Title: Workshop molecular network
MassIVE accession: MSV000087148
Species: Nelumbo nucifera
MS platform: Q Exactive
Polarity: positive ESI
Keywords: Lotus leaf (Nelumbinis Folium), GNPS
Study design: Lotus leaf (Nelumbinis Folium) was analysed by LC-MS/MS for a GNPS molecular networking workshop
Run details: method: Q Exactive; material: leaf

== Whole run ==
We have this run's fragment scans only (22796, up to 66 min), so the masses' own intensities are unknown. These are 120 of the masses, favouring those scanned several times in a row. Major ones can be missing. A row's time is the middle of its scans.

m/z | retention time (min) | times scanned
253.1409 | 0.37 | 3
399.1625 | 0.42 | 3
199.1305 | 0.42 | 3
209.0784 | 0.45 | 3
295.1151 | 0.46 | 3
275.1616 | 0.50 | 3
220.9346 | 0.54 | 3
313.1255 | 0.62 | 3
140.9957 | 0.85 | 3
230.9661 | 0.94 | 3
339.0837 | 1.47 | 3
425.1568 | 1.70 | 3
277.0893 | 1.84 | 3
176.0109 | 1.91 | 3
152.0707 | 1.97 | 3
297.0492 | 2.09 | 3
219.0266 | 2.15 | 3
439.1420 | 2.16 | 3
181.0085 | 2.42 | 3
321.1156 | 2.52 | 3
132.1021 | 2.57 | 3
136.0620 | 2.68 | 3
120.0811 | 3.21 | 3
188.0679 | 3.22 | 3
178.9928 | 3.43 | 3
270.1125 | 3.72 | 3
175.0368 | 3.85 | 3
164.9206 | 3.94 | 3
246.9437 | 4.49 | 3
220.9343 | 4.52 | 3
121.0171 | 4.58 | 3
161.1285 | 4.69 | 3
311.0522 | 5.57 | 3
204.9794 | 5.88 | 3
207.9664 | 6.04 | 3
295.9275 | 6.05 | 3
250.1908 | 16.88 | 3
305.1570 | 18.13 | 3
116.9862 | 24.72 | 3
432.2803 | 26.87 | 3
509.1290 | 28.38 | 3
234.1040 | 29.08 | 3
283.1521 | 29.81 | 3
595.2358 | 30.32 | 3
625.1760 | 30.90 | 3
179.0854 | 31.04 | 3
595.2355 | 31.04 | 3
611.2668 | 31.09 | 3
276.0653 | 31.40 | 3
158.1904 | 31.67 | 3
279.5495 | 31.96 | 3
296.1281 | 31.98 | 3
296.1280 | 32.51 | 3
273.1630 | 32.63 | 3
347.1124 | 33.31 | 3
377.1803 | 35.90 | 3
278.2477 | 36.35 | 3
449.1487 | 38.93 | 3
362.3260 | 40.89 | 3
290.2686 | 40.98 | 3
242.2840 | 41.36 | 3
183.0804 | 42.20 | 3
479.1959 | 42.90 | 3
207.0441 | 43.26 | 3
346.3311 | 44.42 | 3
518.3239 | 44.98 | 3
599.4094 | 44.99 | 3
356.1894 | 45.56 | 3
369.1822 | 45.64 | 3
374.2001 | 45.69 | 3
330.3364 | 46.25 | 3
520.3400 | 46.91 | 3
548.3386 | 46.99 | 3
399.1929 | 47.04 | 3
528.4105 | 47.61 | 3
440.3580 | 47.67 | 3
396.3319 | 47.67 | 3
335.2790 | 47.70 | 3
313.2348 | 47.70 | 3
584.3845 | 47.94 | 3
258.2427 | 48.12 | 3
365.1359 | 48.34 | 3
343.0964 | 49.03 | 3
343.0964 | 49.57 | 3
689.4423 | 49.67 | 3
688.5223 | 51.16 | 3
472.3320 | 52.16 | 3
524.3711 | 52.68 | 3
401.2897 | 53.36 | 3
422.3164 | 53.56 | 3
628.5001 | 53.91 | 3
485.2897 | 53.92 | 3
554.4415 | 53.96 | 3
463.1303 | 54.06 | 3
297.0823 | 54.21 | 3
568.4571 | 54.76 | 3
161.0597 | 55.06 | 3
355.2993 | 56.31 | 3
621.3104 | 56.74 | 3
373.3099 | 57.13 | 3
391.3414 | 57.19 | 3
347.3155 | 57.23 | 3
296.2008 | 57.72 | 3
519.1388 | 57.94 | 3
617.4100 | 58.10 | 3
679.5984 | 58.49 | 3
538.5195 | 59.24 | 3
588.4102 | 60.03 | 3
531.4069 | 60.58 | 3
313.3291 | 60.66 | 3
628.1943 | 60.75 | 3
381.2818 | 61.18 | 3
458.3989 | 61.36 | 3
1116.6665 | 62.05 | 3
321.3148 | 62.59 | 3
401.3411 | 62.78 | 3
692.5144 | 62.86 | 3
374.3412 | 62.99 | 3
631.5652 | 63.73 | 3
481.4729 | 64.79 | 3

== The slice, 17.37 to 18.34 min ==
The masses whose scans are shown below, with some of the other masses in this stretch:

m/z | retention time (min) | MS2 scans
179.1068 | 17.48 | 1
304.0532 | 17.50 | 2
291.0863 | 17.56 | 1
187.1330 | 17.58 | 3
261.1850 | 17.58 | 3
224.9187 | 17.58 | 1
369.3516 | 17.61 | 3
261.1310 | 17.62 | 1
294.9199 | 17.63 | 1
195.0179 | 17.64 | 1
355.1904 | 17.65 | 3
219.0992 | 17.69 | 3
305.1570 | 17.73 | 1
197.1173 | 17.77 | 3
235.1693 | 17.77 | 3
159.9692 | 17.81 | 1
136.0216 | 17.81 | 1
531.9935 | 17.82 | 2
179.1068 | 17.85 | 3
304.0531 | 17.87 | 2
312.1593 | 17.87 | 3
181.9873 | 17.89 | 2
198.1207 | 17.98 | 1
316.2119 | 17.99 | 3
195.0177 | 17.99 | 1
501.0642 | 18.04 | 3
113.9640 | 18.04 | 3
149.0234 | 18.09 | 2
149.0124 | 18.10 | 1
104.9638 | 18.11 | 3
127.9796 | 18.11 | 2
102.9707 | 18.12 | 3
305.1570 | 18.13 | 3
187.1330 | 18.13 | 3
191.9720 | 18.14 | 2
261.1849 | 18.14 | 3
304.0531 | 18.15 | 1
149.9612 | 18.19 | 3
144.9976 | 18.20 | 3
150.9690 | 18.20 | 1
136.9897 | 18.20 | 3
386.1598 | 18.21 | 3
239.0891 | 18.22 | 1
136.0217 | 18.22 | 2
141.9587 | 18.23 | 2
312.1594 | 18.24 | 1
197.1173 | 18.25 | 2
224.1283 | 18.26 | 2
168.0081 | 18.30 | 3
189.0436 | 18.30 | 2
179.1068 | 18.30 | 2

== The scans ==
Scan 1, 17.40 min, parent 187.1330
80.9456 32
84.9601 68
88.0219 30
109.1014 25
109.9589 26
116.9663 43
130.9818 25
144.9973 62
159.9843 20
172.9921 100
Ion formula probably C10H19O3+. This spectrum alone may not be enough to confirm it. Some main peaks are unassigned, so the spectrum may be mixed.

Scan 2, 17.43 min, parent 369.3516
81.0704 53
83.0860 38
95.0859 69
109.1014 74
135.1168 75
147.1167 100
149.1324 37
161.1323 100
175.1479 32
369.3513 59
Ion formula C27H45+; adduct and structure open. (p = 1.00). Class: Steroids and steroid derivatives.
Assigned peaks:
- 369.3513: precursor
- 175.1479: C13H19+
- 161.1323: C12H17+
- 149.1324: C11H17+
- 147.1167: C11H15+
- 135.1168: C10H15+
- 109.1014: C8H13+
- 95.0859: C7H11+
- 83.0860: C6H11+
- 81.0704: C6H9+

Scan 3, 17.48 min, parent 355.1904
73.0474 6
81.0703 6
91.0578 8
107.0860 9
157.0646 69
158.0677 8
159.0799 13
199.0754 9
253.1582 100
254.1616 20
Likely formula C22H26O4 ([M+H]+, ion C22H27O4+). (p = 0.99). Class: Steroids and steroid derivatives.
Assigned peaks:
- 253.1582: C18H21O+
- 199.0754: C13H11O2+
- 159.0799: C11H11O+
- 157.0646: C11H9O+
- 107.0860: C8H11+
- 81.0703: C6H9+
Ranked candidates for C22H26O4 [M+H]+:
- CC(=O)Oc1ccc2c(c1)CCC1C2=CCC2(C)C(OC(C)=O)CCC12: 37%
- none of these: 63%

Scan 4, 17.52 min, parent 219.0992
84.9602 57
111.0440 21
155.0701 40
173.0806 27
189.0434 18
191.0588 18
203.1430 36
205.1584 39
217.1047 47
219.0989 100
Likely formula C11H16O3 ([M+Na]+, ion C11H16NaO3+).

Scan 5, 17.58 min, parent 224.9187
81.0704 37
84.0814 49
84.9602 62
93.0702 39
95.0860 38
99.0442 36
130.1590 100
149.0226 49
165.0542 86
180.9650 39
No confident formula. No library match.

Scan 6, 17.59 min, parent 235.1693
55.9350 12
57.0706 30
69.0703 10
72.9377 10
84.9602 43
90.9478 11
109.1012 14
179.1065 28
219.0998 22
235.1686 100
Ion formula C15H23O2+; adduct and structure open.

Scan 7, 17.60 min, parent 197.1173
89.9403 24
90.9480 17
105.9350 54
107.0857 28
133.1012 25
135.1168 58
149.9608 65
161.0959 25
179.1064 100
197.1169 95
Tentatively Loliolide, CC1(C)CC(O)CC2(C)OC(=O)C=C12 (C11H16O3, [M+H]+).

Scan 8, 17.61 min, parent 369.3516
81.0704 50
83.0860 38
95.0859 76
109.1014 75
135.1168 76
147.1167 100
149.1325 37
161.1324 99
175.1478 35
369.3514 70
Ion formula C27H45+; adduct and structure open. (p = 1.00). Class: Steroids and steroid derivatives.
Assigned peaks:
- 369.3514: precursor
- 175.1478: C13H19+
- 161.1324: C12H17+
- 149.1325: C11H17+
- 147.1167: C11H15+
- 135.1168: C10H15+
- 109.1014: C8H13+
- 95.0859: C7H11+
- 83.0860: C6H11+
- 81.0704: C6H9+

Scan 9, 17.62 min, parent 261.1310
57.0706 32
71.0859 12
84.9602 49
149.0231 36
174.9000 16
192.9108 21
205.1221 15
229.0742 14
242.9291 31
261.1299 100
Fragments with one fitting formula: 71.0859 C5H11+. No confident formula. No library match.

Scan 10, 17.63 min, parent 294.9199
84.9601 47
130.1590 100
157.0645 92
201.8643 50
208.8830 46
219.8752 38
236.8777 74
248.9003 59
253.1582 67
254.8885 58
Reads as inorganic or metal-containing ion. (p = 0.65)

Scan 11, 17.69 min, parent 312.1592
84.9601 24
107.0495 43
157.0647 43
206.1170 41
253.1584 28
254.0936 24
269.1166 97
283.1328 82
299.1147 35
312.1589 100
Likely formula C19H21NO3 ([M+H]+, ion C19H22NO3+). (p = 0.73).
Assigned peaks:
- 312.1589: precursor
- 283.1328: C18H19O3+ (loss of CH3N)
- 269.1166: C17H17O3+ (loss of C2H5N)
- 254.0936: C16H14O3+•
- 253.1584: C18H21O+ (loss of CHNO2)
- 206.1170: C12H16NO2+
- 157.0647: C11H9O+
- 107.0495: C7H7O+
Ranked candidates for C19H21NO3 [M+H]+:
- Pronuciferine, COc1cc2c3c(c1OC)C1(C=CC(=O)C=C1)CC3N(C)CC2: 12%
- none of these: 88%

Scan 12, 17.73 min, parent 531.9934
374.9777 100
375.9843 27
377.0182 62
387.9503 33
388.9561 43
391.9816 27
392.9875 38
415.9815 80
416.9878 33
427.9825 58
Reads as inorganic or metal-containing ion. (p = 0.80)

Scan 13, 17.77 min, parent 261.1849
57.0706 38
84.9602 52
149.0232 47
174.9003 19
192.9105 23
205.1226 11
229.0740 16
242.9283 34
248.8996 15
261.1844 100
Ion formula probably C17H25O2+. This spectrum alone may not be enough to confirm it.

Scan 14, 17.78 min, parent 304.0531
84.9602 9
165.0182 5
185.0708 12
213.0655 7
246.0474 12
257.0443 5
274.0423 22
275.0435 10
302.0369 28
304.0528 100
Losses from the precursor: CH2O to 274.0423. No confident formula. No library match.

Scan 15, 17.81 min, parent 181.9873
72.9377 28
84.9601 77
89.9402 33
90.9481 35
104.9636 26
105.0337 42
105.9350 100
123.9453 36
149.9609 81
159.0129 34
Reads as inorganic or metal-containing ion. (p = 0.80)

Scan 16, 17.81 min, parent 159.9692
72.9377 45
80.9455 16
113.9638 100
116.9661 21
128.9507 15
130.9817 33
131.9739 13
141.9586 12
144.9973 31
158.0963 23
Reads as inorganic or metal-containing ion. (p = 0.80)

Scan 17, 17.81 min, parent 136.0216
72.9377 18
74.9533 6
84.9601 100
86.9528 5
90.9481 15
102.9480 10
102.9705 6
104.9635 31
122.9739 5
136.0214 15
Reads as inorganic or metal-containing ion. (p = 0.80)

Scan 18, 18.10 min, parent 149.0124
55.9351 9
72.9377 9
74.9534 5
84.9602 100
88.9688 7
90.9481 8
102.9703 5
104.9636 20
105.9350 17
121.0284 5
Reads as inorganic or metal-containing ion. (p = 0.80)

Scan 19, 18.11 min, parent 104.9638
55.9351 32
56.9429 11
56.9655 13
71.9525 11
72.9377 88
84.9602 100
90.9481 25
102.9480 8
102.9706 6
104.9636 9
Reads as inorganic or metal-containing ion. (p = 0.80)

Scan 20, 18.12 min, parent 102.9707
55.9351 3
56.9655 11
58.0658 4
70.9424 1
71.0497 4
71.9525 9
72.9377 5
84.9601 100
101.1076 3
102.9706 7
Reads as inorganic or metal-containing ion. (p = 0.80)

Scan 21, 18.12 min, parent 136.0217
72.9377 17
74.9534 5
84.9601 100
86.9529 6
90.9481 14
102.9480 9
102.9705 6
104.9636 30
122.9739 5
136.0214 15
Reads as inorganic or metal-containing ion. (p = 0.80)

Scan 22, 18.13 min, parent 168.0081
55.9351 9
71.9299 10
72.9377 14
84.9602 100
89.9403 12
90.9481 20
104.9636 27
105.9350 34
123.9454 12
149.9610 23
Reads as inorganic or metal-containing ion. (p = 0.80)

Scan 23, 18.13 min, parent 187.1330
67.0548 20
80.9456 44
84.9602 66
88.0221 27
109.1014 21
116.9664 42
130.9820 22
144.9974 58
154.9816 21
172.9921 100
Ion formula probably C10H19O3+. This spectrum alone may not be enough to confirm it. Some main peaks are unassigned, so the spectrum may be mixed.

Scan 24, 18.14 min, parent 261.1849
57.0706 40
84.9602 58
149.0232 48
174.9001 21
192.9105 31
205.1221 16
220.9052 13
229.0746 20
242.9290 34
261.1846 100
Ion formula probably C17H25O2+. This spectrum alone may not be enough to confirm it.

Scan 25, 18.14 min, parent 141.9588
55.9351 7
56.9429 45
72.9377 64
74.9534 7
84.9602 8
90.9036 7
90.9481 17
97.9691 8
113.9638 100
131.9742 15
Reads as inorganic or metal-containing ion. (p = 0.80)

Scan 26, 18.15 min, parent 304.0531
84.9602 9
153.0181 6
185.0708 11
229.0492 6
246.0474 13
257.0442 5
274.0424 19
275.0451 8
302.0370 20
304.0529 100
Losses from the precursor: CH2O to 274.0424. Fragments with one fitting formula: 153.0181 C7H5O4+. No confident formula. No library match.

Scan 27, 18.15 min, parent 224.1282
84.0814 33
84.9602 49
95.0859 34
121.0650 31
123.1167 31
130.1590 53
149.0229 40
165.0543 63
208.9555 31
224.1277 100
Ion formula probably C12H18NO3+. (p = 0.61).
Assigned peaks:
- 224.1277: precursor
- 165.0543: C9H9O3+ (loss of C3H9N)
- 123.1167: C9H15+
- 121.0650: C8H9O+
- 95.0859: C7H11+
- 84.0814: C5H10N+

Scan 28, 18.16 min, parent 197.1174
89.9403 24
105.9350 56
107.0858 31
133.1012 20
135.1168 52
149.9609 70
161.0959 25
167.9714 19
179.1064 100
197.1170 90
Tentatively Loliolide, CC1(C)CC(O)CC2(C)OC(=O)C=C12 (C11H16O3, [M+H]+).

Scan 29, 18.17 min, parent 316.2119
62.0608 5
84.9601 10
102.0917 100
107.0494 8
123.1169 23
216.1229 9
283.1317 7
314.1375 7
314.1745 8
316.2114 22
Likely formula C16H29NO5 ([M+H]+, ion C16H30NO5+). (p = 0.87).
Assigned peaks:
- 316.2114: precursor
- 216.1229: C10H18NO4+
- 123.1169: C9H15+
- 107.0494: C7H7O+
- 102.0917: C5H12NO+
- 62.0608: C2H8NO+
Ranked candidates for C16H29NO5 [M+H]+:
- COC(=O)CCC(=O)OCCN1C(C)(C)CC(O)CC1(C)C: 44%
- none of these: 56%

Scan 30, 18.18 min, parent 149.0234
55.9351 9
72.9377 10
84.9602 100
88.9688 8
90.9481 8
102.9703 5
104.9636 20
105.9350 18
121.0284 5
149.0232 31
Reads as inorganic or metal-containing ion. (p = 0.80)

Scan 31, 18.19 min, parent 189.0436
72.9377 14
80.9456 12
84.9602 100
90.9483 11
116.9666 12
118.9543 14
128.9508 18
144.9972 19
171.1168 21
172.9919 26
No confident formula. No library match.

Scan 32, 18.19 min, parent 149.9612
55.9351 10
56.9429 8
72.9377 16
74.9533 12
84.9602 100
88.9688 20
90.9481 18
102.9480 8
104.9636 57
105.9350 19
Reads as inorganic or metal-containing ion. (p = 0.80)

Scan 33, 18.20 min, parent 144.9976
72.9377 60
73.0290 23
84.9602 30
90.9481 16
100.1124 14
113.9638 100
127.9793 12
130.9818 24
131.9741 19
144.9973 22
Reads as inorganic or metal-containing ion. (p = 0.80)

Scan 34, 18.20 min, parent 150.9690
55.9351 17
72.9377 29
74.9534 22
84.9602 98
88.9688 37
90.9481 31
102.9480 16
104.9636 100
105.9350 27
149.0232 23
Reads as inorganic or metal-containing ion. (p = 0.80)

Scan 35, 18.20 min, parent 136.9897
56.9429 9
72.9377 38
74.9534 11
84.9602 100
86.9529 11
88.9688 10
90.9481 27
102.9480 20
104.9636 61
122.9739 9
Reads as inorganic or metal-containing ion. (p = 0.80)

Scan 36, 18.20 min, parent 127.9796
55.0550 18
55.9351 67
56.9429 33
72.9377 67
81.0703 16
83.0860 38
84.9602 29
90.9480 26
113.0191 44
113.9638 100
Probably not a sample metabolite as such: iron adduct ion, FeC3H6NO+. (p = 0.97)

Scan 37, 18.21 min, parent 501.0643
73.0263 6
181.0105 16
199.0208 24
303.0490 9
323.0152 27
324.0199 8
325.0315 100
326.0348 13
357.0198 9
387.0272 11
[M+Na]+ of C21H18O13; probably Quercetin-3-O-glucuronide, O=C(O)C1OC(Oc2c(-c3ccc(O)c(O)c3)oc3cc(O)cc(O)c3c2=O)C(O)C(O)C1O or a near isomer. (p = 0.73). Class: Flavonoids.
Assigned peaks:
- 325.0315: C15H10NaO7+
- 199.0208: C6H8NaO6+
- 181.0105: C6H6NaO5+

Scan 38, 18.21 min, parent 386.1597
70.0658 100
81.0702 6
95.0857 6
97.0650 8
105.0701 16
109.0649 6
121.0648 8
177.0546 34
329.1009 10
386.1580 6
Fragments with one fitting formula: 121.0648 C8H9O+, 109.0649 C7H9O+, 105.0701 C8H9+, 97.0650 C6H9O+, 95.0857 C7H11+, 81.0702 C6H9+. No confident formula. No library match.

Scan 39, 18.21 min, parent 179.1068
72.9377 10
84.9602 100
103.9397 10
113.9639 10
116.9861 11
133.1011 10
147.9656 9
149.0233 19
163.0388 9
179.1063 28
Likely formula C11H14O2 ([M+H]+, ion C11H15O2+). Some main peaks are unassigned, so the spectrum may be mixed.

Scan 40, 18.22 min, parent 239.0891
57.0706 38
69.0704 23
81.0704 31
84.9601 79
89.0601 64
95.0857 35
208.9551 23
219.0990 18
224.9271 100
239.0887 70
Ion formula probably C10H16NaO5+. This spectrum alone may not be enough to confirm it. (p = 0.62).
Assigned peaks:
- 239.0887: precursor
- 95.0857: C7H11+
- 89.0601: C4H9O2+
- 81.0704: C6H9+
- 69.0704: C5H9+
- 57.0706: C4H9+

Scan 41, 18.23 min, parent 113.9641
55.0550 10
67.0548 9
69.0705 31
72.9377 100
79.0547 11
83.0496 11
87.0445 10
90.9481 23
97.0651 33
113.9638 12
Probably not a sample metabolite as such: iron adduct ion, FeC2H4NO+. (p = 0.95)

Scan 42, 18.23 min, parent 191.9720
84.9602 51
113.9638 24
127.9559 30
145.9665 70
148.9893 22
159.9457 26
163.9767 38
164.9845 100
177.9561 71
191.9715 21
Reads as inorganic or metal-containing ion. (p = 0.80)

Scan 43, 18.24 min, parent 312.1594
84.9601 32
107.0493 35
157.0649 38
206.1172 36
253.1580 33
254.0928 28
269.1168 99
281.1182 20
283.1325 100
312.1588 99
Likely formula C19H21NO3 ([M+H]+, ion C19H22NO3+). (p = 0.74).
Assigned peaks:
- 312.1588: precursor
- 283.1325: C18H19O3+ (loss of CH3N)
- 281.1182: C18H17O3+ (loss of CH5N)
- 269.1168: C17H17O3+ (loss of C2H5N)
- 253.1580: C18H21O+ (loss of CHNO2)
- 206.1172: C12H16NO2+
- 157.0649: C11H9O+
- 107.0493: C7H7O+
Ranked candidates for C19H21NO3 [M+H]+:
- Pronuciferine, COc1cc2c3c(c1OC)C1(C=CC(=O)C=C1)CC3N(C)CC2: 12%
- none of these: 88%

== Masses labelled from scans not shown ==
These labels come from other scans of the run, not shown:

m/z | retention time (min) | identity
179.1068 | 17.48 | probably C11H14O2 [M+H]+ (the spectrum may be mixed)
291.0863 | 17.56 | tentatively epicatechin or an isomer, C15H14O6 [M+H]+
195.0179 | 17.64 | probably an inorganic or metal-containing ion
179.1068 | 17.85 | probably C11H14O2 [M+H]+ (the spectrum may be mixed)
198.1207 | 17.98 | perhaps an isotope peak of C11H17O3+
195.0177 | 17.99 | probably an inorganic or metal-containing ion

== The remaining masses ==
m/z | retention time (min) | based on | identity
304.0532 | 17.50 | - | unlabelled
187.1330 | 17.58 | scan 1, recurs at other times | tentatively C10H19O3+ (the spectrum may be mixed) (perhaps background, or a peak's tail)
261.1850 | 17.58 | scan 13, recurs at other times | tentatively C17H25O2+ (perhaps background, or a peak's tail)
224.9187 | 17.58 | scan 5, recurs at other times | unlabelled (perhaps background, or a peak's tail)
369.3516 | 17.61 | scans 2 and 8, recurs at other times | C27H45+ (perhaps background, or a peak's tail)
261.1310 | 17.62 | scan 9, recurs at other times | unlabelled (perhaps background, or a peak's tail)
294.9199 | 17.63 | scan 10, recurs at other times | probably an inorganic or metal-containing ion (perhaps background, or a peak's tail)
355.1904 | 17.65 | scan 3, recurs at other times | probably C22H26O4 [M+H]+ (perhaps background, or a peak's tail)
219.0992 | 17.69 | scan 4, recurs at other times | probably C11H16O3 [M+Na]+ (perhaps background, or a peak's tail)
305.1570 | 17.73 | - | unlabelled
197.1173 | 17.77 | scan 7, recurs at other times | tentatively Loliolide, C11H16O3 [M+H]+ (perhaps background, or a peak's tail)
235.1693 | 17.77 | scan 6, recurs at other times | probably C15H23O2+ (perhaps background, or a peak's tail)
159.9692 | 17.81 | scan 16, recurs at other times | probably an inorganic or metal-containing ion (perhaps background, or a peak's tail)
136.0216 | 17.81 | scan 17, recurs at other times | probably an inorganic or metal-containing ion (perhaps background, or a peak's tail)
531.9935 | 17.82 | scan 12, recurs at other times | probably an inorganic or metal-containing ion (perhaps background, or a peak's tail)
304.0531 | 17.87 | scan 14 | unlabelled
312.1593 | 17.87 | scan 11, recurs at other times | probably C19H21NO3 [M+H]+ (perhaps background, or a peak's tail)
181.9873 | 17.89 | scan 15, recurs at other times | probably an inorganic or metal-containing ion (perhaps background, or a peak's tail)
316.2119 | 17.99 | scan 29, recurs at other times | probably C16H29NO5 [M+H]+ (perhaps background, or a peak's tail)
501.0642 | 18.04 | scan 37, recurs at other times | likely Quercetin-3-O-glucuronide or an isomer, C21H18O13 [M+Na]+ (perhaps background, or a peak's tail)
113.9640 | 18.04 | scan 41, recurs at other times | probably an iron adduct ion (perhaps background, or a peak's tail)
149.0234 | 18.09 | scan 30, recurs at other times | probably an inorganic or metal-containing ion (perhaps background, or a peak's tail)
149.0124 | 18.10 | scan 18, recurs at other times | probably an inorganic or metal-containing ion (perhaps background, or a peak's tail)
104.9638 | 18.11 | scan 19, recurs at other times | probably an inorganic or metal-containing ion (perhaps background, or a peak's tail)
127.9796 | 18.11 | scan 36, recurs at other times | probably an iron adduct ion (perhaps background, or a peak's tail)
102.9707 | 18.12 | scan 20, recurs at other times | probably an inorganic or metal-containing ion (perhaps background, or a peak's tail)
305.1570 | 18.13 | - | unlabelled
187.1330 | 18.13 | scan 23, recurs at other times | tentatively C10H19O3+ (the spectrum may be mixed) (perhaps background, or a peak's tail)
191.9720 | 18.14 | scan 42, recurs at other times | probably an inorganic or metal-containing ion (perhaps background, or a peak's tail)
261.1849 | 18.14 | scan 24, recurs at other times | tentatively C17H25O2+ (perhaps background, or a peak's tail)
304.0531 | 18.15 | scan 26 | unlabelled
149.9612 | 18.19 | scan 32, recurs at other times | probably an inorganic or metal-containing ion (perhaps background, or a peak's tail)
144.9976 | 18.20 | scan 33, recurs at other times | probably an inorganic or metal-containing ion (perhaps background, or a peak's tail)
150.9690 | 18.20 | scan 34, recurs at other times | probably an inorganic or metal-containing ion (perhaps background, or a peak's tail)
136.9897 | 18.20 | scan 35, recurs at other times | probably an inorganic or metal-containing ion (perhaps background, or a peak's tail)
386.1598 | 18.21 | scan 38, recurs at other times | unlabelled (perhaps background, or a peak's tail)
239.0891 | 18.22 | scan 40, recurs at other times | tentatively C10H16NaO5+ (perhaps background, or a peak's tail)
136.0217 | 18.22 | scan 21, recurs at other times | probably an inorganic or metal-containing ion (perhaps background, or a peak's tail)
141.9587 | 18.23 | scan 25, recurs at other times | probably an inorganic or metal-containing ion (perhaps background, or a peak's tail)
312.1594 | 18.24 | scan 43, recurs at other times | probably C19H21NO3 [M+H]+ (perhaps background, or a peak's tail)
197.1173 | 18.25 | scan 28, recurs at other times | tentatively Loliolide, C11H16O3 [M+H]+ (perhaps background, or a peak's tail)
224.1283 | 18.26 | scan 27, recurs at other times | tentatively C12H18NO3+ (perhaps background, or a peak's tail)
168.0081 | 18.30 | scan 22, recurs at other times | probably an inorganic or metal-containing ion (perhaps background, or a peak's tail)
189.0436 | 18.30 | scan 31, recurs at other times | unlabelled (perhaps background, or a peak's tail)
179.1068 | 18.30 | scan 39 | probably C11H14O2 [M+H]+ (the spectrum may be mixed)